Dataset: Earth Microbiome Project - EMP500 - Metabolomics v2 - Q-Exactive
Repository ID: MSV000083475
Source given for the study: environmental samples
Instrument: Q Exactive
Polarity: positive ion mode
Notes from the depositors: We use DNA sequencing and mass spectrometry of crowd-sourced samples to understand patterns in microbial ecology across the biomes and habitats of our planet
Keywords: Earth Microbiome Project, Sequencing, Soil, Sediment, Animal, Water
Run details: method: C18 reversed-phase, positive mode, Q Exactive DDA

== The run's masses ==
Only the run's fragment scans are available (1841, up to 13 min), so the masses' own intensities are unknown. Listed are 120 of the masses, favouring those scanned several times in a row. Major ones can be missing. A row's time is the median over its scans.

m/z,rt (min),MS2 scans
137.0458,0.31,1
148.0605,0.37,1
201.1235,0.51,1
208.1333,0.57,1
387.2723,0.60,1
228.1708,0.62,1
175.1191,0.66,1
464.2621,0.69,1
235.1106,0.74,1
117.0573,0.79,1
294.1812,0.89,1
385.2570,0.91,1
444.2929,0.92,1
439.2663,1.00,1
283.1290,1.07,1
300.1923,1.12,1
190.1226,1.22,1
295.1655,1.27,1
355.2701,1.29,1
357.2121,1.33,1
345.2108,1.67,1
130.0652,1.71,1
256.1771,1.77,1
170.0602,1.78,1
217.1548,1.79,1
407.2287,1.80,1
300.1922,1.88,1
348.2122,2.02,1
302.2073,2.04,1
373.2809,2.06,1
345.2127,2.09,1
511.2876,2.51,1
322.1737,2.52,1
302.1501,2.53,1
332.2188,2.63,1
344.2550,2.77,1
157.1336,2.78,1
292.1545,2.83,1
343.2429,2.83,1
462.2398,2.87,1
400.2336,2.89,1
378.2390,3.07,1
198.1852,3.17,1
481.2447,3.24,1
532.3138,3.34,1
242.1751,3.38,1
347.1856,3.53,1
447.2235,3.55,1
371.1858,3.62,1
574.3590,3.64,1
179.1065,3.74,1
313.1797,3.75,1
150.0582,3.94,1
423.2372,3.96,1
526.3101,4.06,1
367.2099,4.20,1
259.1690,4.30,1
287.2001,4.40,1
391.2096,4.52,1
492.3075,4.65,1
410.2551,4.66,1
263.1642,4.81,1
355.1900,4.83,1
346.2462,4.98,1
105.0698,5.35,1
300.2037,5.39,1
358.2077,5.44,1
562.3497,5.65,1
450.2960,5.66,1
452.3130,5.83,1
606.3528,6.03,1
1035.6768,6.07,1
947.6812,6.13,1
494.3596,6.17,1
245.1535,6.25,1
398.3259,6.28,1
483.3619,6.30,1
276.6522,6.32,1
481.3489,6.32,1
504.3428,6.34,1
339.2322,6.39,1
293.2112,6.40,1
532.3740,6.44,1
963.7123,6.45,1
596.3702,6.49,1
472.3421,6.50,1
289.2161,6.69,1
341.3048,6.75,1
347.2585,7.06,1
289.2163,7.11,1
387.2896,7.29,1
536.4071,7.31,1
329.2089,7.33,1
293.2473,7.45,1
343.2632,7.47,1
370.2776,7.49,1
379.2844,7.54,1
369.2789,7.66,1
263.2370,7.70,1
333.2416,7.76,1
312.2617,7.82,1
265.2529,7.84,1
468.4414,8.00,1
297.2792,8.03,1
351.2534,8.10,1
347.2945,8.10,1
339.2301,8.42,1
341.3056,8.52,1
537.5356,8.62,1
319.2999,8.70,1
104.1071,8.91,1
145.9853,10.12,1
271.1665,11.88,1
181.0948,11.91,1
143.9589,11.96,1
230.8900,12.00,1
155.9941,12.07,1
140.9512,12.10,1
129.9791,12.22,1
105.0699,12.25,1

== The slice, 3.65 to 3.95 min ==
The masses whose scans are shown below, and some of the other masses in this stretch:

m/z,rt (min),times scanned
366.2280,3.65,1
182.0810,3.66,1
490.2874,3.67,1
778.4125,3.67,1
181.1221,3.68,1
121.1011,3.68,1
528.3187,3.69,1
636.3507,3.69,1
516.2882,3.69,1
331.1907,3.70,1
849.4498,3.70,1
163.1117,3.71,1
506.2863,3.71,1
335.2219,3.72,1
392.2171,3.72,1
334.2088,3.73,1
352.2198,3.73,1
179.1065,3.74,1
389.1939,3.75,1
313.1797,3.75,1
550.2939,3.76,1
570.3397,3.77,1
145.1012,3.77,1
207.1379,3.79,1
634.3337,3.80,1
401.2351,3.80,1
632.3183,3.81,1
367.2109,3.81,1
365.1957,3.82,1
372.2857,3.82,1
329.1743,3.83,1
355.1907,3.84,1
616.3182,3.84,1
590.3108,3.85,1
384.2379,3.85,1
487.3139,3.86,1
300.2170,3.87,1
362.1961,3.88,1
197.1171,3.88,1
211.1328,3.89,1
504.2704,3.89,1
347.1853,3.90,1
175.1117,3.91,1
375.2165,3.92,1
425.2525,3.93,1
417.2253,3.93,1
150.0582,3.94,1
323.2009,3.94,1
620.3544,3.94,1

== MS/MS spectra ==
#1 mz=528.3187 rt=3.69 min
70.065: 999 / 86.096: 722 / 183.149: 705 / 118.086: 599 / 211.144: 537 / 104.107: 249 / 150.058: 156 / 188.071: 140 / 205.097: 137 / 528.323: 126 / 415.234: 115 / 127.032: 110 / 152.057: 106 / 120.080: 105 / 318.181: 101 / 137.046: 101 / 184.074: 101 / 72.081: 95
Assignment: Tentative composition C28H42N5O5+.
Peaks:
70.065 = C4H8N+
72.081 = C4H10N+
86.096 = C5H12N+
104.107 = C5H14NO+
118.086 = C5H12NO2+
120.080 = C8H10N+
137.046 = C5H5N4O+
152.057 = C5H6N5O+
183.149 = C10H19N2O+
188.071 = C11H10NO2+
205.097 = C11H13N2O2+
211.144 = C11H19N2O2+
318.181 = C17H24N3O3+
415.234 = C22H31N4O4+
528.323 = precursor

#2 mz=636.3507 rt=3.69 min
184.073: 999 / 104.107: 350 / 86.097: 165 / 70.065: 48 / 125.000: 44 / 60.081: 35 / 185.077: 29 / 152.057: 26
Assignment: Tentative composition C30H55NO11P+. Class: Glycerophospholipids.
Peaks:
70.065 = C4H8N+
86.097 = C5H12N+
104.107 = C5H14NO+
125.000 = C2H6O4P+
184.073 = C5H15NO4P+

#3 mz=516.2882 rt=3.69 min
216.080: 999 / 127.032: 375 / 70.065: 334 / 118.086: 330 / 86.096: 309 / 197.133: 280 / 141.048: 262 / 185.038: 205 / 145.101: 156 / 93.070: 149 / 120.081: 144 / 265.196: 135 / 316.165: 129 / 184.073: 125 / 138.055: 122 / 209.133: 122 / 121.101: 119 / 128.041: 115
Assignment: By mass alone: 145.101 C11H13+, 138.055 C7H8NO2+, 121.101 C9H13+, 120.081 C8H10N+, 118.086 C5H12NO2+, 93.070 C7H9+, 86.096 C5H12N+, 70.065 C4H8N+. Commonly read as 70.065 (proline immonium), though other structures fit. Ranked ion formulas (unconfirmed): C28H42N3O4S+ 0.30. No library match.

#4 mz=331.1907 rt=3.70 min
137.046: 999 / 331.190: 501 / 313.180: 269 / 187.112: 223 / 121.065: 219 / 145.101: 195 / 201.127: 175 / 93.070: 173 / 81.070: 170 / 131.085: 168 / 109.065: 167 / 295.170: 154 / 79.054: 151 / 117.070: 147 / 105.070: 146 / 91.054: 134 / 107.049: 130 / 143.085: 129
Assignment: Composition C20H27O4+; not identified further.
Peaks:
79.054 = C6H7+
81.070 = C6H9+
91.054 = C7H7+
93.070 = C7H9+
105.070 = C8H9+
107.049 = C7H7O+
109.065 = C7H9O+
117.070 = C9H9+
121.065 = C8H9O+
131.085 = C10H11+
143.085 = C11H11+
145.101 = C11H13+
187.112 = C13H15O+
201.127 = C14H17O+
295.170 = C20H23O2+ loss of 2 H2O
313.180 = C20H25O3+ loss of H2O
331.190 = precursor

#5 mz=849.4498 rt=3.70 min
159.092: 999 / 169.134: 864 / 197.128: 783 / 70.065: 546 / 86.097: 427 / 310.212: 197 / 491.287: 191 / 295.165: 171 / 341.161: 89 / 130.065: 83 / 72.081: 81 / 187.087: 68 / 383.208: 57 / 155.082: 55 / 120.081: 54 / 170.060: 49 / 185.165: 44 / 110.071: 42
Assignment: Likely formula C43H60N8O10 ([M+H]+, ion C43H61N8O10+). Class: Polypeptides.
Peaks:
70.065 = C4H8N+
72.081 = C4H10N+
86.097 = C5H12N+
110.071 = C5H8N3+
120.081 = C8H10N+
130.065 = C9H8N+
155.082 = C7H11N2O2+
159.092 = C10H11N2+
169.134 = C9H17N2O+
170.060 = C11H8NO+
185.165 = C10H21N2O+
187.087 = C11H11N2O+
197.128 = C10H17N2O2+
295.165 = C15H23N2O4+
310.212 = C16H28N3O3+
341.161 = C18H21N4O3+
383.208 = C21H27N4O3+

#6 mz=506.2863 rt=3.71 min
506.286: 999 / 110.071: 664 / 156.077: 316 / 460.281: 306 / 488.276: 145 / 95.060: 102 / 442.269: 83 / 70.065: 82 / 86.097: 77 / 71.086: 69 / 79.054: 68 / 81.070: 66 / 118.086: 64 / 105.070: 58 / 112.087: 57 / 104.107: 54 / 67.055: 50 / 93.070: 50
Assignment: Tentative composition C26H40N3O7+.
Peaks:
67.055 = C5H7+
70.065 = C4H8N+
71.086 = C5H11+
79.054 = C6H7+
81.070 = C6H9+
86.097 = C5H12N+
93.070 = C7H9+
95.060 = C5H7N2+
104.107 = C5H14NO+
105.070 = C8H9+
110.071 = C5H8N3+
112.087 = C5H10N3+
118.086 = C5H12NO2+
156.077 = C6H10N3O2+
442.269 = C25H36N3O4+ loss of CH2O2 + H2O
460.281 = C25H38N3O5+ loss of CH2O2
488.276 = C26H38N3O6+ loss of H2O
506.286 = precursor

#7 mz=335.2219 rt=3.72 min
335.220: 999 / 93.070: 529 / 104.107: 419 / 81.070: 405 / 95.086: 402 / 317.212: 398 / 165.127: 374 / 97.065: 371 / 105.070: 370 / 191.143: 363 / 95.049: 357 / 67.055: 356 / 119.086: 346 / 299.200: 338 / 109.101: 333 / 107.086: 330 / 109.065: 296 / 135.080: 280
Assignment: Neutral losses: H2O to 317.212, 2 H2O to 299.200. By mass alone: 165.127 C11H17O+, 135.080 C9H11O+, 119.086 C9H11+, 109.101 C8H13+, 109.065 C7H9O+, 107.086 C8H11+, 105.070 C8H9+, 104.107 C5H14NO+, 97.065 C6H9O+, 95.086 C7H11+, 95.049 C6H7O+, 93.070 C7H9+, 81.070 C6H9+, 67.055 C5H7+. Commonly read as 104.107 (choline), though other structures fit. No confident formula. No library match.

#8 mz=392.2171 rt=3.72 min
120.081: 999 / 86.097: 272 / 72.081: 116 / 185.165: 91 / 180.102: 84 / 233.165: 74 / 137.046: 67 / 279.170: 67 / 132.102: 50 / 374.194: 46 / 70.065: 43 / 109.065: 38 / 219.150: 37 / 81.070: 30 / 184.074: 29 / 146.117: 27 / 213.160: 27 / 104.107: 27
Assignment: A weak lead: LPC O-8:0, C16H36NO6P, [M+Na]+. A better scan would help confirm this.
Peaks:
70.065 = C4H8N+
72.081 = C4H10N+
86.097 = C5H12N+
120.081 = C8H10N+
132.102 = C6H14NO2+
180.102 = C10H14NO2+

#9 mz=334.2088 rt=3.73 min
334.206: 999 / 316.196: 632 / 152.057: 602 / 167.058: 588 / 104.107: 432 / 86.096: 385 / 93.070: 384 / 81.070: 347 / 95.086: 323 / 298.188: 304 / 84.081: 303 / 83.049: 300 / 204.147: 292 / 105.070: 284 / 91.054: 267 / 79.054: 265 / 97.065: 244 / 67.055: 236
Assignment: Neutral losses: 2 H2O to 298.188. By mass alone: 105.070 C8H9+, 104.107 C5H14NO+, 97.065 C6H9O+, 95.086 C7H11+, 93.070 C7H9+, 91.054 C7H7+, 86.096 C5H12N+, 84.081 C5H10N+, 83.049 C5H7O+, 81.070 C6H9+, 79.054 C6H7+, 67.055 C5H7+. Commonly read as 104.107 (choline), 91.054 (benzyl or tropylium), 86.096 (leucine or isoleucine immonium), though other structures fit. No confident formula. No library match.

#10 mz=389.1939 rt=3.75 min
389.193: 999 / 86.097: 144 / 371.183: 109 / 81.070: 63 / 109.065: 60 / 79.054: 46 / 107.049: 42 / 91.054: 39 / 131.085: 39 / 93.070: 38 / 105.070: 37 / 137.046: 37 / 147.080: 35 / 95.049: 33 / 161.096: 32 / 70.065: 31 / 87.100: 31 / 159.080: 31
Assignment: Neutral losses: H2O to 371.183. By mass alone: 137.046 C5H5N4O+, 131.085 C10H11+, 109.065 C7H9O+, 107.049 C7H7O+, 105.070 C8H9+, 95.049 C6H7O+, 93.070 C7H9+, 91.054 C7H7+, 86.097 C5H12N+, 81.070 C6H9+, 79.054 C6H7+, 70.065 C4H8N+. Commonly read as 91.054 (benzyl or tropylium), 70.065 (proline immonium), though other structures fit. Ranked ion formulas (unconfirmed): C18H25N6O4+ 0.24. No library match.

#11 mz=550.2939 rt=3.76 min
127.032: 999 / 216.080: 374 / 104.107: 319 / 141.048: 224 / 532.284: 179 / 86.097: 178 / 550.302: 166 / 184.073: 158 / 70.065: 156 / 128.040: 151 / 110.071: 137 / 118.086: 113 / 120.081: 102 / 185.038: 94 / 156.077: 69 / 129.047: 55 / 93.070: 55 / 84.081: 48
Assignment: Neutral losses: H2O to 532.284. Ranked ion formulas (unconfirmed): C28H44N3O6S+ 0.67. If right, neutral C28H43N3O6S, [M+H]+. If C28H44N3O6S+: assigned product ions: 532.284 C28H42N3O5S+, 156.077 C6H10N3O2+, 141.048 C6H9N2S+, 127.032 C5H7N2S+, 120.081 C8H10N+, 118.086 C5H12NO2+, 110.071 C5H8N3+, 104.107 C5H14NO+, 93.070 C7H9+, 86.097 C5H12N+, 84.081 C5H10N+, 70.065 C4H8N+. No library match.

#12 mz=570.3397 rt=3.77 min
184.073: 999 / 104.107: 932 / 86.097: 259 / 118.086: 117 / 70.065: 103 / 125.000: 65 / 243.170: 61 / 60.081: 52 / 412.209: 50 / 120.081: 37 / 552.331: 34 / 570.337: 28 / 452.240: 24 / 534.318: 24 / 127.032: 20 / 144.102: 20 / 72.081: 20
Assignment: A weak lead: LPC 18:1;O3, C26H52NO10P, [M+H]+.
Peaks:
60.081 = C3H10N+
70.065 = C4H8N+
86.097 = C5H12N+
104.107 = C5H14NO+
118.086 = C5H12NO2+
125.000 = C2H6O4P+
184.073 = C5H15NO4P+
412.209 = C17H35NO8P+
570.337 = precursor

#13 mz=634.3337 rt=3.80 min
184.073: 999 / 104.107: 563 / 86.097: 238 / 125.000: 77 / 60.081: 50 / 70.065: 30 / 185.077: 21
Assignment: Tentative composition C30H53NO11P+.
Peaks:
60.081 = C3H10N+
86.097 = C5H12N+
104.107 = C5H14NO+
125.000 = C2H6O4P+
184.073 = C5H15NO4P+

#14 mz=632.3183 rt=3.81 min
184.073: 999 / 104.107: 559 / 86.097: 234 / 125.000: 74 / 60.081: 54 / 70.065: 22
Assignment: Ranked ion formulas (unconfirmed): C30H51NO11P+ 0.56; C35H47NNaO8+ 0.14. If C30H51NO11P+: assigned product ions: 184.073 C5H15NO4P+, 125.000 C2H6O4P+, 104.107 C5H14NO+, 86.097 C5H12N+, 60.081 C3H10N+. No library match.

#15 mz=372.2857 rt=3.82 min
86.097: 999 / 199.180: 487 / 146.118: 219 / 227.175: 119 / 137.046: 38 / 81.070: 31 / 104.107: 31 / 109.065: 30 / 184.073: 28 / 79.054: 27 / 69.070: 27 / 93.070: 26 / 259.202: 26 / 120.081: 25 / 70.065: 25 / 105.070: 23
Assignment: Likely formula C19H37N3O4 ([M+H]+, ion C19H38N3O4+).
Peaks:
86.097 = C5H12N+
146.118 = C7H16NO2+
199.180 = C11H23N2O+
227.175 = C12H23N2O2+

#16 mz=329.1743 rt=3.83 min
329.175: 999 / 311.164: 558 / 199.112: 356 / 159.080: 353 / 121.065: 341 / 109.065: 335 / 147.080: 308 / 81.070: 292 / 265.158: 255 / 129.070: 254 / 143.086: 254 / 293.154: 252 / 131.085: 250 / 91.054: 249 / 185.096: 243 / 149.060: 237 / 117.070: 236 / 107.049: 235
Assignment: Composition C20H25O4+; not identified further.
Peaks:
81.070 = C6H9+
91.054 = C7H7+
107.049 = C7H7O+
109.065 = C7H9O+
117.070 = C9H9+
121.065 = C8H9O+
129.070 = C10H9+
131.085 = C10H11+
143.086 = C11H11+
147.080 = C10H11O+
149.060 = C9H9O2+
159.080 = C11H11O+
185.096 = C13H13O+
199.112 = C14H15O+
265.158 = C19H21O+ loss of CH2O2 + H2O
293.154 = C20H21O2+ loss of 2 H2O
311.164 = C20H23O3+ loss of H2O
329.175 = precursor

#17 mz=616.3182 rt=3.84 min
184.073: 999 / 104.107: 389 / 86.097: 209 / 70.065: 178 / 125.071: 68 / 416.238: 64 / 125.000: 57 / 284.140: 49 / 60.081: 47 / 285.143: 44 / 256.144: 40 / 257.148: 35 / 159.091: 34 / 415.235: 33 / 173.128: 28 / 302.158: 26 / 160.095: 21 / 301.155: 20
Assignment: By mass alone: 125.071 C6H9N2O+, 104.107 C5H14NO+, 86.097 C5H12N+, 70.065 C4H8N+. Commonly read as 104.107 (choline), 70.065 (proline immonium), though other structures fit. No confident formula. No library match.

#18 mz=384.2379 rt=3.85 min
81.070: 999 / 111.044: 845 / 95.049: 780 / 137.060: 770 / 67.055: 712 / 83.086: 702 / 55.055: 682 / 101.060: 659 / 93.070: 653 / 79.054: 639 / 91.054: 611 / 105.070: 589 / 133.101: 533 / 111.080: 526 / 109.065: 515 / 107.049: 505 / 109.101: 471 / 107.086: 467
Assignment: Likely formula C20H30O6 ([M+NH4]+, ion C20H34NO6+).
Peaks:
55.055 = C4H7+
67.055 = C5H7+
79.054 = C6H7+
81.070 = C6H9+
83.086 = C6H11+
91.054 = C7H7+
93.070 = C7H9+
95.049 = C6H7O+
101.060 = C5H9O2+
105.070 = C8H9+
107.049 = C7H7O+
107.086 = C8H11+
109.065 = C7H9O+
109.101 = C8H13+
111.044 = C6H7O2+
111.080 = C7H11O+
133.101 = C10H13+
137.060 = C8H9O2+

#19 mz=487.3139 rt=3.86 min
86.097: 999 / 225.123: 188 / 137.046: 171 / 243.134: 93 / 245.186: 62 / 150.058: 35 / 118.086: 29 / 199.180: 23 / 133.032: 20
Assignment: Composition C23H43N4O7+; not identified further.
Peaks:
86.097 = C5H12N+
137.046 = C5H5N4O+
225.123 = C11H17N2O3+
243.134 = C11H19N2O4+
245.186 = C12H25N2O3+

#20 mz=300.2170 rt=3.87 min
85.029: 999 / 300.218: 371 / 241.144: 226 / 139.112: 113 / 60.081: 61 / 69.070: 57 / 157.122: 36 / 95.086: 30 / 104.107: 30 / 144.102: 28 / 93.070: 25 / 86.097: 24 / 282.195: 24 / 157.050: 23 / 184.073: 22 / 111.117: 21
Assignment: Level 3: CAR 9:1 | C16H29NO4 | [M+H]+.
Peaks:
60.081 = C3H10N+
69.070 = C5H9+
85.029 = C4H5O2+
139.112 = C9H15O+
241.144 = C13H21O4+ loss of C3H9N
300.218 = precursor

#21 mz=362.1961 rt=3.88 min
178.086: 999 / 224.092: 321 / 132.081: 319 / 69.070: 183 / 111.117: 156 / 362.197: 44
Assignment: Likely formula C20H27NO5 ([M+H]+, ion C20H28NO5+). Class: Carboxylic acids and derivatives.
Peaks:
69.070 = C5H9+
111.117 = C8H15+
132.081 = C9H10N+
178.086 = C10H12NO2+
224.092 = C11H14NO4+
362.197 = precursor

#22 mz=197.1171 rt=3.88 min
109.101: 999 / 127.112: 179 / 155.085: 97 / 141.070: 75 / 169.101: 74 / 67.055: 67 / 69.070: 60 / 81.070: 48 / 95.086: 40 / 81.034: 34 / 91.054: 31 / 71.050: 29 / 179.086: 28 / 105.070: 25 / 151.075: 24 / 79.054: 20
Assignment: Composition C11H17O3+; not identified further. A better scan would help confirm this.
Peaks:
67.055 = C5H7+
69.070 = C5H9+
81.070 = C6H9+
95.086 = C7H11+
109.101 = C8H13+ loss of C3H4O3
127.112 = C8H15O+ loss of C3H2O2

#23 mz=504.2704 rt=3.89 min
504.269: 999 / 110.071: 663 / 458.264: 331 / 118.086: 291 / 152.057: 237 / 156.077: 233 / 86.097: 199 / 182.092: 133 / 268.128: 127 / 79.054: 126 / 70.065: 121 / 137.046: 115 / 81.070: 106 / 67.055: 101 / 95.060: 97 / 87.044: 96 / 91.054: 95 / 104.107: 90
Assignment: Neutral losses: CH2O2 to 458.264. By mass alone: 156.077 C6H10N3O2+, 137.046 C5H5N4O+, 118.086 C5H12NO2+, 110.071 C5H8N3+, 104.107 C5H14NO+, 95.060 C5H7N2+, 91.054 C7H7+, 87.044 C4H7O2+, 86.097 C5H12N+, 81.070 C6H9+, 79.054 C6H7+, 70.065 C4H8N+, 67.055 C5H7+. Commonly read as 110.071 (histidine immonium), 70.065 (proline immonium), though other structures fit. No confident formula. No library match.

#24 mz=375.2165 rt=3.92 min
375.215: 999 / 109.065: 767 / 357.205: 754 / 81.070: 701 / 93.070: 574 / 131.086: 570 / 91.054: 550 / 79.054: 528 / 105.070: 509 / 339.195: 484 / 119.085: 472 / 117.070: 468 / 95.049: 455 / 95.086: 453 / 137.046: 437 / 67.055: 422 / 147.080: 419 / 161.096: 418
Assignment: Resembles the [M+H]+ spectrum of Bufarenogin (CC12CCC(O)CC1CCC1C2C(=O)C(O)C2(C)C(c3ccc(=O)oc3)CCC12O, m/z 417.2272); the precursor differs by -C2H2O. That gives C22H30O5 ([M+H]+). The formula is firmer than the structure.
Peaks:
67.055 = C5H7+
79.054 = C6H7+
81.070 = C6H9+
91.054 = C7H7+
93.070 = C7H9+
95.049 = C6H7O+
95.086 = C7H11+
105.070 = C8H9+
109.065 = C7H9O+
117.070 = C9H9+
119.085 = C9H11+
131.086 = C10H11+
147.080 = C10H11O+
161.096 = C11H13O+
357.205 = C22H29O4+ loss of H2O
375.215 = precursor

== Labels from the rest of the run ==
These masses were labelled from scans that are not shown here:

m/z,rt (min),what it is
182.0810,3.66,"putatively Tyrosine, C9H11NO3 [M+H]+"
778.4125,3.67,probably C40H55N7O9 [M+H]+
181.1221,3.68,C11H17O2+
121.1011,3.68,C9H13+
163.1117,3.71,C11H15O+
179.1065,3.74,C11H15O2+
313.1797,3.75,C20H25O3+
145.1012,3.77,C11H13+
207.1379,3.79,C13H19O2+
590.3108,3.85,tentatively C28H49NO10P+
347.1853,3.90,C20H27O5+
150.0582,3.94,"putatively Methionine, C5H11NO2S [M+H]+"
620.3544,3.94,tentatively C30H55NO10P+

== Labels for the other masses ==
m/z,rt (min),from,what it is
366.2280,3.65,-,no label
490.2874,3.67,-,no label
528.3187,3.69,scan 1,tentatively C28H42N5O5+
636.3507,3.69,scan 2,tentatively C30H55NO11P+
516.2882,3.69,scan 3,no label
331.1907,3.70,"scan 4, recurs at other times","C20H27O4+ (perhaps background, or a peak's tail)"
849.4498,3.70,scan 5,probably C43H60N8O10 [M+H]+
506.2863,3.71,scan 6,tentatively C26H40N3O7+
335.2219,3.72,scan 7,no label
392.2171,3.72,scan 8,"tentatively LPC O-8:0, C16H36NO6P [M+Na]+"
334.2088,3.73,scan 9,no label
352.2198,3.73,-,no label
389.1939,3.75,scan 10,no label
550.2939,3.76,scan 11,no label
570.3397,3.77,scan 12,"tentatively LPC 18:1;O3, C26H52NO10P [M+H]+"
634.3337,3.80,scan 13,tentatively C30H53NO11P+
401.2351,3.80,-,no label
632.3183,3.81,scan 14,no label
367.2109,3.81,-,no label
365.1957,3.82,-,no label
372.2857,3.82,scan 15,probably C19H37N3O4 [M+H]+
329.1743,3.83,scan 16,C20H25O4+
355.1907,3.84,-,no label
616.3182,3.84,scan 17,no label
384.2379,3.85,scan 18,probably C20H30O6 [M+NH4]+
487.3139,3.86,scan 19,C23H43N4O7+
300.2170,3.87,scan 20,"CAR 9:1, C16H29NO4 [M+H]+"
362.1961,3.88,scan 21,probably C20H27NO5 [M+H]+
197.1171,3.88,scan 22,probably C11H17O3+
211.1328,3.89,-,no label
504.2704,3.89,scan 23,no label
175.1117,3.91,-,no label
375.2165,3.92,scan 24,probably C22H30O5 [M+H]+
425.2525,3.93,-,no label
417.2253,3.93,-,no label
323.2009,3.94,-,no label